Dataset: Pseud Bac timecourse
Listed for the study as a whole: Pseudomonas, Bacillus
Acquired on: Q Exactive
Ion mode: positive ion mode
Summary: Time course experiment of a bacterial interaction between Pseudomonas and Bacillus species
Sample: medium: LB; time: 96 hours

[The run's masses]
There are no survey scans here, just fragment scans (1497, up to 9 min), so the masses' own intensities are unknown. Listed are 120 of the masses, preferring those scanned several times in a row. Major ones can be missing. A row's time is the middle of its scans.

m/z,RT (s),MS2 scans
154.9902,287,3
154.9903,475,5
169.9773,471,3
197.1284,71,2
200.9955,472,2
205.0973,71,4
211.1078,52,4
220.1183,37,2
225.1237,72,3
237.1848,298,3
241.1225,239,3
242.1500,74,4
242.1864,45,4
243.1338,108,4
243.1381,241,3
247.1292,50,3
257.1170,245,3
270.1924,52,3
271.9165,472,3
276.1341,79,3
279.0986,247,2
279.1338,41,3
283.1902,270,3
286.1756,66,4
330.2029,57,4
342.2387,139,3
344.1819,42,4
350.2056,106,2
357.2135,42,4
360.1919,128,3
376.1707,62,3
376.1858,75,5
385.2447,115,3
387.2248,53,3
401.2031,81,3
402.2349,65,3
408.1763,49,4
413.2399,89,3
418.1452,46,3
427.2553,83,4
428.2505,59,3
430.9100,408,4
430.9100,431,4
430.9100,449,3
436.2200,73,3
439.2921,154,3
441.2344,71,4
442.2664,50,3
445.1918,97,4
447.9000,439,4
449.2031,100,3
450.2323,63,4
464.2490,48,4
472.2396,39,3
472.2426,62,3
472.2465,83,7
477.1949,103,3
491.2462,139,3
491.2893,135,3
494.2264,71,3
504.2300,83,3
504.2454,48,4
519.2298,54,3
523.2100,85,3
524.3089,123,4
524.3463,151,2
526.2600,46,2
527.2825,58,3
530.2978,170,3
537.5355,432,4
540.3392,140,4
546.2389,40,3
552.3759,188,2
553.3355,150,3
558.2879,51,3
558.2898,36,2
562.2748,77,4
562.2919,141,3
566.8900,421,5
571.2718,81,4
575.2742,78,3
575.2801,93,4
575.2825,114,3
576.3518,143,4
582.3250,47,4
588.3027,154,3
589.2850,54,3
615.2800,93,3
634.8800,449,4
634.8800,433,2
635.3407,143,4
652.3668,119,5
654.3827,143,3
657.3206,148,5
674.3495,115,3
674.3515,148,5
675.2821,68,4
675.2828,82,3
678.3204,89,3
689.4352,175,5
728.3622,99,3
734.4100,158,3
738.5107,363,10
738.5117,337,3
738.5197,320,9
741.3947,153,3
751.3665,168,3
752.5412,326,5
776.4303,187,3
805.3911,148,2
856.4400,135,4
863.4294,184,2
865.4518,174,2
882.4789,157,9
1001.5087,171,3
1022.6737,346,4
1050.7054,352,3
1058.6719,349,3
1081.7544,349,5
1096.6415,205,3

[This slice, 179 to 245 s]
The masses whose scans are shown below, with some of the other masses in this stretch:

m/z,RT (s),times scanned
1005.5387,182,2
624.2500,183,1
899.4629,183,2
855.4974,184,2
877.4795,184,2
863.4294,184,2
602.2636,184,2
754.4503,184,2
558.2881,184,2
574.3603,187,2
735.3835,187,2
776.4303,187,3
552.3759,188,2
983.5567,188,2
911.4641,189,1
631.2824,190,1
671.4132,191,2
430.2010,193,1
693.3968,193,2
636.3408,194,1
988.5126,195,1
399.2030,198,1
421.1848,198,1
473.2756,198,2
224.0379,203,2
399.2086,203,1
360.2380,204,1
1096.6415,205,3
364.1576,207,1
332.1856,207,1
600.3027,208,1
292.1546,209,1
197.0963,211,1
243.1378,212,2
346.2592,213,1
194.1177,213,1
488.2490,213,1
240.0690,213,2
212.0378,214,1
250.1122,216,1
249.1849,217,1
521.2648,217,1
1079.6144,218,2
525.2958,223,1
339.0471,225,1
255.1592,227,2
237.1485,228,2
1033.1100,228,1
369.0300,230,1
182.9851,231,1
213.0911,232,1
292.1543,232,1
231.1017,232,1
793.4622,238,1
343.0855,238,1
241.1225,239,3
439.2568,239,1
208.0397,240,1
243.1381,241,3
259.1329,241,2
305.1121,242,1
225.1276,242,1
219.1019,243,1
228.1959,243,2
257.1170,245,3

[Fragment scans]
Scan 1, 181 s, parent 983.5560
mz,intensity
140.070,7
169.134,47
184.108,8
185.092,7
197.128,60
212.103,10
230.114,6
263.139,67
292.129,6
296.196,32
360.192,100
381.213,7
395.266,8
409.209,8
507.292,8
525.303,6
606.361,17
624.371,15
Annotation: C48H75N10O12+; most likely C48H74N10O12 as [M+H]+. No structure assigned. (p = 0.81).
Fragment ions: 296.196 C15H26N3O3+ | 292.129 C14H18N3O4+ | 263.139 C14H19N2O3+ | 230.114 C9H16N3O4+ | 212.103 C9H14N3O3+ | 197.128 C10H17N2O2+ | 185.092 C8H13N2O3+ | 184.108 C8H14N3O2+ | 169.134 C9H17N2O+ | 140.070 C7H10NO2+

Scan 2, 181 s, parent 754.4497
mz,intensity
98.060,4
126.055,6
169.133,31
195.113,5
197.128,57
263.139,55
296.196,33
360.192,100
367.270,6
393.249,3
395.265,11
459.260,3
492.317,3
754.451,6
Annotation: C39H60N7O8+; most likely C39H59N7O8 as [M+H]+. No structure assigned. (p = 0.88). Class: Polypeptides.
Structure candidates for C39H59N7O8 [M+H]+, most likely first: CC(C)C(N)C(=O)N1CCCC1C(=O)NC(C(=O)NC(C(=O)N1CCCC1C(=O)N1CCCC1C(=O)NC(Cc1ccccc1)C(=O)O)C(C)C)C(C)C (in silico) 12% | something else 88%
Fragment ions: 754.451 precursor | 360.192 C19H26N3O4+ | 296.196 C15H26N3O3+ | 263.139 C14H19N2O3+ | 197.128 C10H17N2O2+ | 195.113 C10H15N2O2+ | 169.133 C9H17N2O+ | 126.055 C6H8NO2+ | 98.060 C5H8NO+

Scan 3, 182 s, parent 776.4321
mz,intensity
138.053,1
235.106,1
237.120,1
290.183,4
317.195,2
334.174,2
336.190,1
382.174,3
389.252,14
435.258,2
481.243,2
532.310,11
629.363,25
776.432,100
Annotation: Elutes with scan 2, and the two masses fit one molecule, C39H59N7O8, as [M+H]+ there and [M+Na]+ here. That would make the ion C39H59N7NaO8+.
Structure candidates for C39H59N7O8 [M+Na]+, most likely first: CC(C)C(N)C(=O)N1CCCC1C(=O)NC(C(=O)NC(C(=O)N1CCCC1C(=O)N1CCCC1C(=O)NC(Cc1ccccc1)C(=O)O)C(C)C)C(C)C (in silico) 14% | something else 86%
Fragment ions: 776.432 precursor | 435.258 C20H36N4NaO5+ | 290.183 C11H24N5O4+

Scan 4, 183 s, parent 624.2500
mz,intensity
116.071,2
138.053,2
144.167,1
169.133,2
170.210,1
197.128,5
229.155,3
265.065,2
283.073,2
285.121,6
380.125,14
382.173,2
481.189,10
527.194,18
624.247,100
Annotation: C29H39N5NaO7S+; most likely C29H39N5O7S as [M+Na]+. No structure assigned. (p = 0.98).
Structure candidates for C29H39N5O7S [M+Na]+, most likely first: CSCCC(NC(=O)C1CCC(=O)N1)C(=O)N1CCCC1C(=O)NC(Cc1ccccc1)C(=O)N1CCCC1C(=O)O (in silico) 18% | something else 82%
Fragment ions: 624.247 precursor | 527.194 C24H32N4NaO6S+ loss of C5H7NO | 481.189 C23H30N4NaO4S+ loss of C6H9NO3 | 285.121 C14H18N2NaO3+ | 229.155 C11H21N2O3+ | 197.128 C10H17N2O2+ | 169.133 C9H17N2O+ | 138.053 C5H9NNaO2+ | 116.071 C5H10NO2+

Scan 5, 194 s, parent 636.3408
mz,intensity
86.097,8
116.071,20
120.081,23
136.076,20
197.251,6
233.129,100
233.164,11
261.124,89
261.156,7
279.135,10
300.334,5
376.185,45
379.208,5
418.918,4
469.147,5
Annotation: C34H46N5O7+; most likely C34H45N5O7 as [M+H]+. No structure assigned. This scan alone may not settle the call. (p = 0.81).
Fragment ions: 376.185 C19H26N3O5+ | 279.135 C14H19N2O4+ | 261.156 C10H21N4O4+ | 261.124 C14H17N2O3+ | 233.164 C14H21N2O+ | 233.129 C13H17N2O2+ | 136.076 C8H10NO+ | 120.081 C8H10N+ | 116.071 C5H10NO2+ | 86.097 C5H12N+

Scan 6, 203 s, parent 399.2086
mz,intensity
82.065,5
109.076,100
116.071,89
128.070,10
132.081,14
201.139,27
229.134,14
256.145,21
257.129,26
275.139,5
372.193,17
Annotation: Low-mass fragments fit 132.081 C9H10N+, 128.070 C6H10NO2+, 116.071 C5H10NO2+, 109.076 C6H9N2+.

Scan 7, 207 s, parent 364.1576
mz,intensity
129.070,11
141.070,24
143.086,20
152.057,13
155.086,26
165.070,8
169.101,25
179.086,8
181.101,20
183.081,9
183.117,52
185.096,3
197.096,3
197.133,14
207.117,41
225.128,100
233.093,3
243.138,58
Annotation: Ion formula C19H26NO4S+; adduct and structure open. (p = 0.95).
Fragment ions: 243.138 C16H19O2+ loss of C3H7NO2S | 225.128 C16H17O+ loss of C3H9NO3S | 207.117 C16H15+ | 197.133 C15H17+ loss of C4H9NO4S | 183.117 C14H15+ loss of C5H11NO4S | 183.081 C13H11O+ loss of C6H15NO3S | 181.101 C14H13+ loss of C5H13NO4S | 179.086 C14H11+ | 169.101 C13H13+ loss of C6H13NO4S | 165.070 C13H9+ | 155.086 C12H11+ | 143.086 C11H11+ | 141.070 C11H9+ | 129.070 C10H9+

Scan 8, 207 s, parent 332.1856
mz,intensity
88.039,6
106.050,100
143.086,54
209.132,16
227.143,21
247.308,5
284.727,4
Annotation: Ion formula C19H26NO4+; adduct and structure open. (p = 0.99).
Fragment ions: 227.143 C16H19O+ loss of C3H7NO3 | 209.132 C16H17+ loss of C3H9NO4 | 143.086 C11H11+ loss of C8H15NO4 | 106.050 C3H8NO3+ | 88.039 C3H6NO2+

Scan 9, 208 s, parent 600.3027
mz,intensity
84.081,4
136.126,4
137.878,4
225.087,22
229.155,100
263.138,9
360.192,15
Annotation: Unknown.

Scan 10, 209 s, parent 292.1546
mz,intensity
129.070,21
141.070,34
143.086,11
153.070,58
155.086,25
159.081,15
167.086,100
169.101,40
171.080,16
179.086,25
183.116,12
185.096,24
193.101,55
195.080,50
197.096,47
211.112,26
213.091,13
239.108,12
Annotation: C16H22NO4+; most likely C16H18O4 as [M+NH4]+. No structure assigned. (p = 0.98).
Fragment ions: 239.108 C16H15O2+ loss of 2 H2O + NH3 | 213.091 C14H13O2+ | 211.112 C15H15O+ | 197.096 C14H13O+ | 195.080 C14H11O+ | 193.101 C15H13+ | 185.096 C13H13O+ loss of C3H9NO3 | 183.116 C14H15+ loss of C2H7NO4 | 179.086 C14H11+ | 171.080 C12H11O+ loss of C4H11NO3 | 169.101 C13H13+ loss of C3H9NO4 | 167.086 C13H11+ | 159.081 C11H11O+ loss of C5H11NO3 | 155.086 C12H11+ loss of C4H11NO4 | 153.070 C12H9+ | 143.086 C11H11+ loss of C5H11NO4 | 141.070 C11H9+ loss of C5H13NO4 | 129.070 C10H9+ loss of C6H13NO4

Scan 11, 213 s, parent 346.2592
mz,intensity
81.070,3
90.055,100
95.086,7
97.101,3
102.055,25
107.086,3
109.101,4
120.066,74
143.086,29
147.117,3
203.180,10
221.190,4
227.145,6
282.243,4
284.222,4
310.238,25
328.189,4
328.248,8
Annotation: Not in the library, but it fragments like a known compound (CCCCCCCCCCCCCC(=O)NC(CCO)C(=O)O) offset by +15.9949 = +O. Formula C18H35NO5, [M+H]+. The link is tentative.
Fragment ions: 328.248 C18H34NO4+ loss of H2O | 310.238 C18H32NO3+ loss of 2 H2O | 282.243 C17H32NO2+ loss of CH2O2 + H2O | 120.066 C4H10NO3+ | 109.101 C8H13+ | 102.055 C4H8NO2+ | 97.101 C7H13+ | 95.086 C7H11+ | 90.055 C3H8NO2+ | 81.070 C6H9+

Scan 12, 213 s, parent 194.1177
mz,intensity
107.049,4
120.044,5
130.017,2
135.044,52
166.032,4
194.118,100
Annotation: Ion formula C11H16NO2+; adduct and structure open. (p = 1.00).
Fragment ions: 194.118 precursor | 135.044 C8H7O2+ loss of C3H9N | 120.044 C7H6NO+ loss of C4H10O | 107.049 C7H7O+ loss of C4H9NO

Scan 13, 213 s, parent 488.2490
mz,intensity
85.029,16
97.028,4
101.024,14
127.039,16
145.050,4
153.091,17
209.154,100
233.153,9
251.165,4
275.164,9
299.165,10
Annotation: C23H38NO10+; most likely C23H34O10 as [M+NH4]+. No structure assigned. (p = 0.94).
Fragment ions: 275.164 C17H23O3+ | 251.165 C15H23O3+ | 233.153 C15H21O2+ | 209.154 C13H21O2+ | 153.091 C9H13O2+ | 127.039 C6H7O3+ | 101.024 C4H5O3+ | 97.028 C5H5O2+ | 85.029 C4H5O2+

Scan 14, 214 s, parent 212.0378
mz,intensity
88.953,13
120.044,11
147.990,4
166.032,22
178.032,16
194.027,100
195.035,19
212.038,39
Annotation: C9H10NO3S+; most likely C9H9NO3S as [M+H]+. No structure assigned. (p = 0.92).
Fragment ions: 212.038 precursor | 195.035 C9H9NO2S+• | 194.027 C9H8NO2S+ loss of H2O | 166.032 C8H8NOS+ loss of CH2O2 | 120.044 C7H6NO+ loss of C2H4O2S

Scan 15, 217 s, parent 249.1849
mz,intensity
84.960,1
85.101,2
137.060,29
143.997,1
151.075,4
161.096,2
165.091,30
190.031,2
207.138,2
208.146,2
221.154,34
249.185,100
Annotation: Ion formula C16H25O2+; adduct and structure open. (p = 1.00).
Fragment ions: 249.185 precursor | 221.154 C14H21O2+ loss of C2H4 | 207.138 C13H19O2+ loss of C3H6 | 165.091 C10H13O2+ loss of C6H12 | 161.096 C11H13O+ loss of C5H12O | 151.075 C9H11O2+ loss of C7H14 | 137.060 C8H9O2+ loss of C8H16 | 85.101 C6H13+ loss of C10H12O2

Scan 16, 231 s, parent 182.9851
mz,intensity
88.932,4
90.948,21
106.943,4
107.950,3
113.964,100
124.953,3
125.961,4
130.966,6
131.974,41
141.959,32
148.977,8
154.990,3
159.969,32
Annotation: Reads as inorganic or metal-containing ion. (p = 0.80)

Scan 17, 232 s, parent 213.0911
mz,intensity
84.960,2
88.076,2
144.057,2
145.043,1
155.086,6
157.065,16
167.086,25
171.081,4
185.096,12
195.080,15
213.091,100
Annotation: Ion formula C14H13O2+; adduct and structure open. (p = 1.00).
Fragment ions: 213.091 precursor | 195.080 C14H11O+ loss of H2O | 185.096 C13H13O+ loss of CO | 171.081 C12H11O+ loss of C2H2O | 167.086 C13H11+ loss of CH2O2 | 157.065 C11H9O+ loss of C3H4O | 155.086 C12H11+ loss of C2H2O2

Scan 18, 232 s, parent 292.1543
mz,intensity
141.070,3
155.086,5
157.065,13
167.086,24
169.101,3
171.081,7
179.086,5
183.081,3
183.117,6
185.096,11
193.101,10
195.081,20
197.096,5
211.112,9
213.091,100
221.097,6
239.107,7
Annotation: Ion formula C16H22NO4+; adduct and structure open. (p = 1.00).
Fragment ions: 239.107 C16H15O2+ loss of 2 H2O + NH3 | 221.097 C16H13O+ | 213.091 C14H13O2+ | 211.112 C15H15O+ | 197.096 C14H13O+ | 195.081 C14H11O+ | 193.101 C15H13+ | 185.096 C13H13O+ loss of C3H9NO3 | 183.117 C14H15+ loss of C2H7NO4 | 179.086 C14H11+ | 171.081 C12H11O+ loss of C4H11NO3 | 167.086 C13H11+ | 157.065 C11H9O+ loss of C5H13NO3 | 155.086 C12H11+ loss of C4H11NO4

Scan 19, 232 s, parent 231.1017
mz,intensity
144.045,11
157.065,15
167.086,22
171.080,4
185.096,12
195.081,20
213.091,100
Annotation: Ion formula C14H15O3+; adduct and structure open. (p = 1.00).
Fragment ions: 213.091 C14H13O2+ loss of H2O | 195.081 C14H11O+ loss of 2 H2O | 185.096 C13H13O+ loss of CH2O2 | 167.086 C13H11+ loss of CH2O2 + H2O | 157.065 C11H9O+ loss of C3H6O2

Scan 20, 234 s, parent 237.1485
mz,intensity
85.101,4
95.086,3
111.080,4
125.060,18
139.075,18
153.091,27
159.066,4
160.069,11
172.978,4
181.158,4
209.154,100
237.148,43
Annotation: Ion formula C14H21O3+; adduct and structure open. (p = 1.00).
Fragment ions: 237.148 precursor | 209.154 C13H21O2+ loss of CO | 153.091 C9H13O2+ loss of C5H8O | 139.075 C8H11O2+ loss of C6H10O | 125.060 C7H9O2+ loss of C7H12O | 85.101 C6H13+ loss of C8H8O3

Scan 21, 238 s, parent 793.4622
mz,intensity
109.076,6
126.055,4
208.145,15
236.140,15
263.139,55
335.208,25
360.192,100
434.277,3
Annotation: Best ion formula, uncertain: C41H61N8O8+. (p = 0.60).
Fragment ions: 335.208 C17H27N4O3+ | 263.139 C14H19N2O3+ | 236.140 C12H18N3O2+ | 208.145 C11H18N3O+ | 109.076 C6H9N2+

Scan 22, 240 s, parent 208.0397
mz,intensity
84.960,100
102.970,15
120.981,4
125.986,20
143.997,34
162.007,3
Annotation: Likely calcium adduct ion: CaC7H10N3O2+. (p = 0.80)

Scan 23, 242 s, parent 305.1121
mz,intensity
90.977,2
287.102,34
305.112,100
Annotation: Best ion formula, uncertain: C14H14N6NaO+. Another ion of the same compound would help confirm this. (p = 0.75).
Fragment ions: 305.112 precursor | 287.102 C14H12N6Na+ loss of H2O

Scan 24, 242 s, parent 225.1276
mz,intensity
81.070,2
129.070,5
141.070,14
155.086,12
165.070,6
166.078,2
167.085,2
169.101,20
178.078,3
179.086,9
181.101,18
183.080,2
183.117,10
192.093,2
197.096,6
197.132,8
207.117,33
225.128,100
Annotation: Ion formula C16H17O+; adduct and structure open. (p = 0.99).
Fragment ions: 225.128 precursor | 207.117 C16H15+ loss of H2O | 197.132 C15H17+ loss of CO | 197.096 C14H13O+ loss of C2H4 | 183.117 C14H15+ loss of C2H2O | 183.080 C13H11O+ loss of C3H6 | 181.101 C14H13+ loss of C2H4O | 179.086 C14H11+ loss of C2H6O | 169.101 C13H13+ loss of C3H4O | 167.085 C13H11+ loss of C3H6O | 165.070 C13H9+ loss of C3H8O | 155.086 C12H11+ loss of C4H6O | 141.070 C11H9+ loss of C5H8O | 129.070 C10H9+ loss of C6H8O | 81.070 C6H9+ loss of C10H8O

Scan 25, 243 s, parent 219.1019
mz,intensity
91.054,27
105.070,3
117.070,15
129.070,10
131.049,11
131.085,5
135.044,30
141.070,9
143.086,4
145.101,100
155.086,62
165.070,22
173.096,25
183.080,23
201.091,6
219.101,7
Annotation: Ion formula C13H15O3+; adduct and structure open. (p = 1.00).
Fragment ions: 219.101 precursor | 201.091 C13H13O2+ loss of H2O | 183.080 C13H11O+ loss of 2 H2O | 173.096 C12H13O+ loss of CH2O2 | 165.070 C13H9+ loss of 3 H2O | 155.086 C12H11+ loss of CH2O2 + H2O | 145.101 C11H13+ loss of C2H2O3 | 141.070 C11H9+ loss of C2H6O3 | 135.044 C8H7O2+ loss of C5H8O | 131.085 C10H11+ loss of C3H4O3 | 131.049 C9H7O+ loss of C4H8O2 | 129.070 C10H9+ loss of C3H6O3 | 117.070 C9H9+ loss of C4H6O3 | 91.054 C7H7+ loss of C6H8O3

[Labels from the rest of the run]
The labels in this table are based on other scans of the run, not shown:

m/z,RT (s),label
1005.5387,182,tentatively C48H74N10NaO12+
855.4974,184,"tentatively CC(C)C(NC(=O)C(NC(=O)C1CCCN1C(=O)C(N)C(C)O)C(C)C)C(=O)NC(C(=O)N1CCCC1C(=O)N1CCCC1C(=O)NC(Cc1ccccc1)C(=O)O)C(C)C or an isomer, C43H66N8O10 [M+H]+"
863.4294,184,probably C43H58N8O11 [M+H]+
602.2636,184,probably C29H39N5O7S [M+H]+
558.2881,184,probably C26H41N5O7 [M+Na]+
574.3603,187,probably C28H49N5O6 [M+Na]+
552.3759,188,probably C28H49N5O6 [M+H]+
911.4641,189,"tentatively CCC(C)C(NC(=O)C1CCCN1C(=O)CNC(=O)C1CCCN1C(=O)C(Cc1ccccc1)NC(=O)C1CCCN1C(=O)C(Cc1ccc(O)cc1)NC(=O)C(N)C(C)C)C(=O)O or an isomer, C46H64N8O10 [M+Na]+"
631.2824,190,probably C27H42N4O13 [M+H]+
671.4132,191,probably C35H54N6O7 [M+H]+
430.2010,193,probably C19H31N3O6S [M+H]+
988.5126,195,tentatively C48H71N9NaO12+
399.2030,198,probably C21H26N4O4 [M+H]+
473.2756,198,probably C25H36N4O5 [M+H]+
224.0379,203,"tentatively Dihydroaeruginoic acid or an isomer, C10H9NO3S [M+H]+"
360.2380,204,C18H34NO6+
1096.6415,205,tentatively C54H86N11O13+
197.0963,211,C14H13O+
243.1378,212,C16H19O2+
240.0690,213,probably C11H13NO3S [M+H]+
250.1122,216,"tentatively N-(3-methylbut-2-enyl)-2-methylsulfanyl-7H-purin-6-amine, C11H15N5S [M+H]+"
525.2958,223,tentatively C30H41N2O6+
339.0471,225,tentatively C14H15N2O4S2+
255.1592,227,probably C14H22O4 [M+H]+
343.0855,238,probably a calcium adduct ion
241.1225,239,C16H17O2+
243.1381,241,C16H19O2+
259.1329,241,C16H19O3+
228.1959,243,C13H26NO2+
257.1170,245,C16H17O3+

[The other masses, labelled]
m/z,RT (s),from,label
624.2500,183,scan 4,probably C29H39N5O7S [M+Na]+
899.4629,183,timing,probably [M+2Na-H]+ of the molecule that gives 855.4974 (C43H66N8O10)
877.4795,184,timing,probably [M+Na]+ of the molecule that gives 855.4974 (C43H66N8O10)
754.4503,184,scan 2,probably C39H59N7O8 [M+H]+
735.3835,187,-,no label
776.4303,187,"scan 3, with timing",probably [M+Na]+ of the molecule that gives 754.4503 (C39H59N7O8)
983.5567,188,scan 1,probably C48H74N10O12 [M+H]+
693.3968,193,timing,probably [M+Na]+ of the molecule that gives 671.4132 (C35H54N6O7)
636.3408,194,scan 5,probably C34H45N5O7 [M+H]+
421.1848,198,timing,probably [M+Na]+ of the molecule that gives 399.2030 (C21H26N4O4)
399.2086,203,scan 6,no label
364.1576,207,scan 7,C19H26NO4S+
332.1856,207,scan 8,C19H26NO4+
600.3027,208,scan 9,no label
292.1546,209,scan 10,probably C16H18O4 [M+NH4]+
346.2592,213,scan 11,probably C18H35NO5 [M+H]+
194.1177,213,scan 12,C11H16NO2+
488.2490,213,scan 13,probably C23H34O10 [M+NH4]+
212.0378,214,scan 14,probably C9H9NO3S [M+H]+
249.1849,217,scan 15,C16H25O2+
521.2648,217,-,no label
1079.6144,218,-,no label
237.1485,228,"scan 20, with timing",probably [M+H-H2O]+ of the molecule that gives 255.1592 (C14H22O4)
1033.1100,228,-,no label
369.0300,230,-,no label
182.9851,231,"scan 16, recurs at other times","probably an inorganic or metal-containing ion (perhaps background, or a peak's tail)"
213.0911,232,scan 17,C14H13O2+
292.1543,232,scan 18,C16H22NO4+
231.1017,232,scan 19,C14H15O3+
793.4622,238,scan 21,tentatively C41H61N8O8+
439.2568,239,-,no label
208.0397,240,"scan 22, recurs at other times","probably a calcium adduct ion (perhaps background, or a peak's tail)"
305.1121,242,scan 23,tentatively C14H14N6NaO+
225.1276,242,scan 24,C16H17O+
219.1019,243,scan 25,C13H15O3+

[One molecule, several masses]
- At 184 s, 3 masses probably come from one molecule, tentatively CC(C)C(NC(=O)C(NC(=O)C1CCCN1C(=O)C(N)C(C)O)C(C)C)C(=O)NC(C(=O)N1CCCC1C(=O)N1CCCC1C(=O)NC(Cc1ccccc1)C(=O)O)C(C)C or an isomer (C43H66N8O10): 855.4974 [M+H]+, 877.4795 [M+Na]+ and 899.4629 [M+2Na-H]+.
- At 184 s, 2 masses probably come from one molecule, C39H59N7O8: 754.4503 [M+H]+ and 776.4303 [M+Na]+.
- At 191 s, 2 masses probably come from one molecule, C35H54N6O7: 671.4132 [M+H]+ and 693.3968 [M+Na]+.
- At 198 s, 2 masses probably come from one molecule, C21H26N4O4: 399.2030 [M+H]+ and 421.1848 [M+Na]+.
- At 227 s, 2 masses probably come from one molecule, C14H22O4: 255.1592 [M+H]+ and 237.1485 [M+H-H2O]+.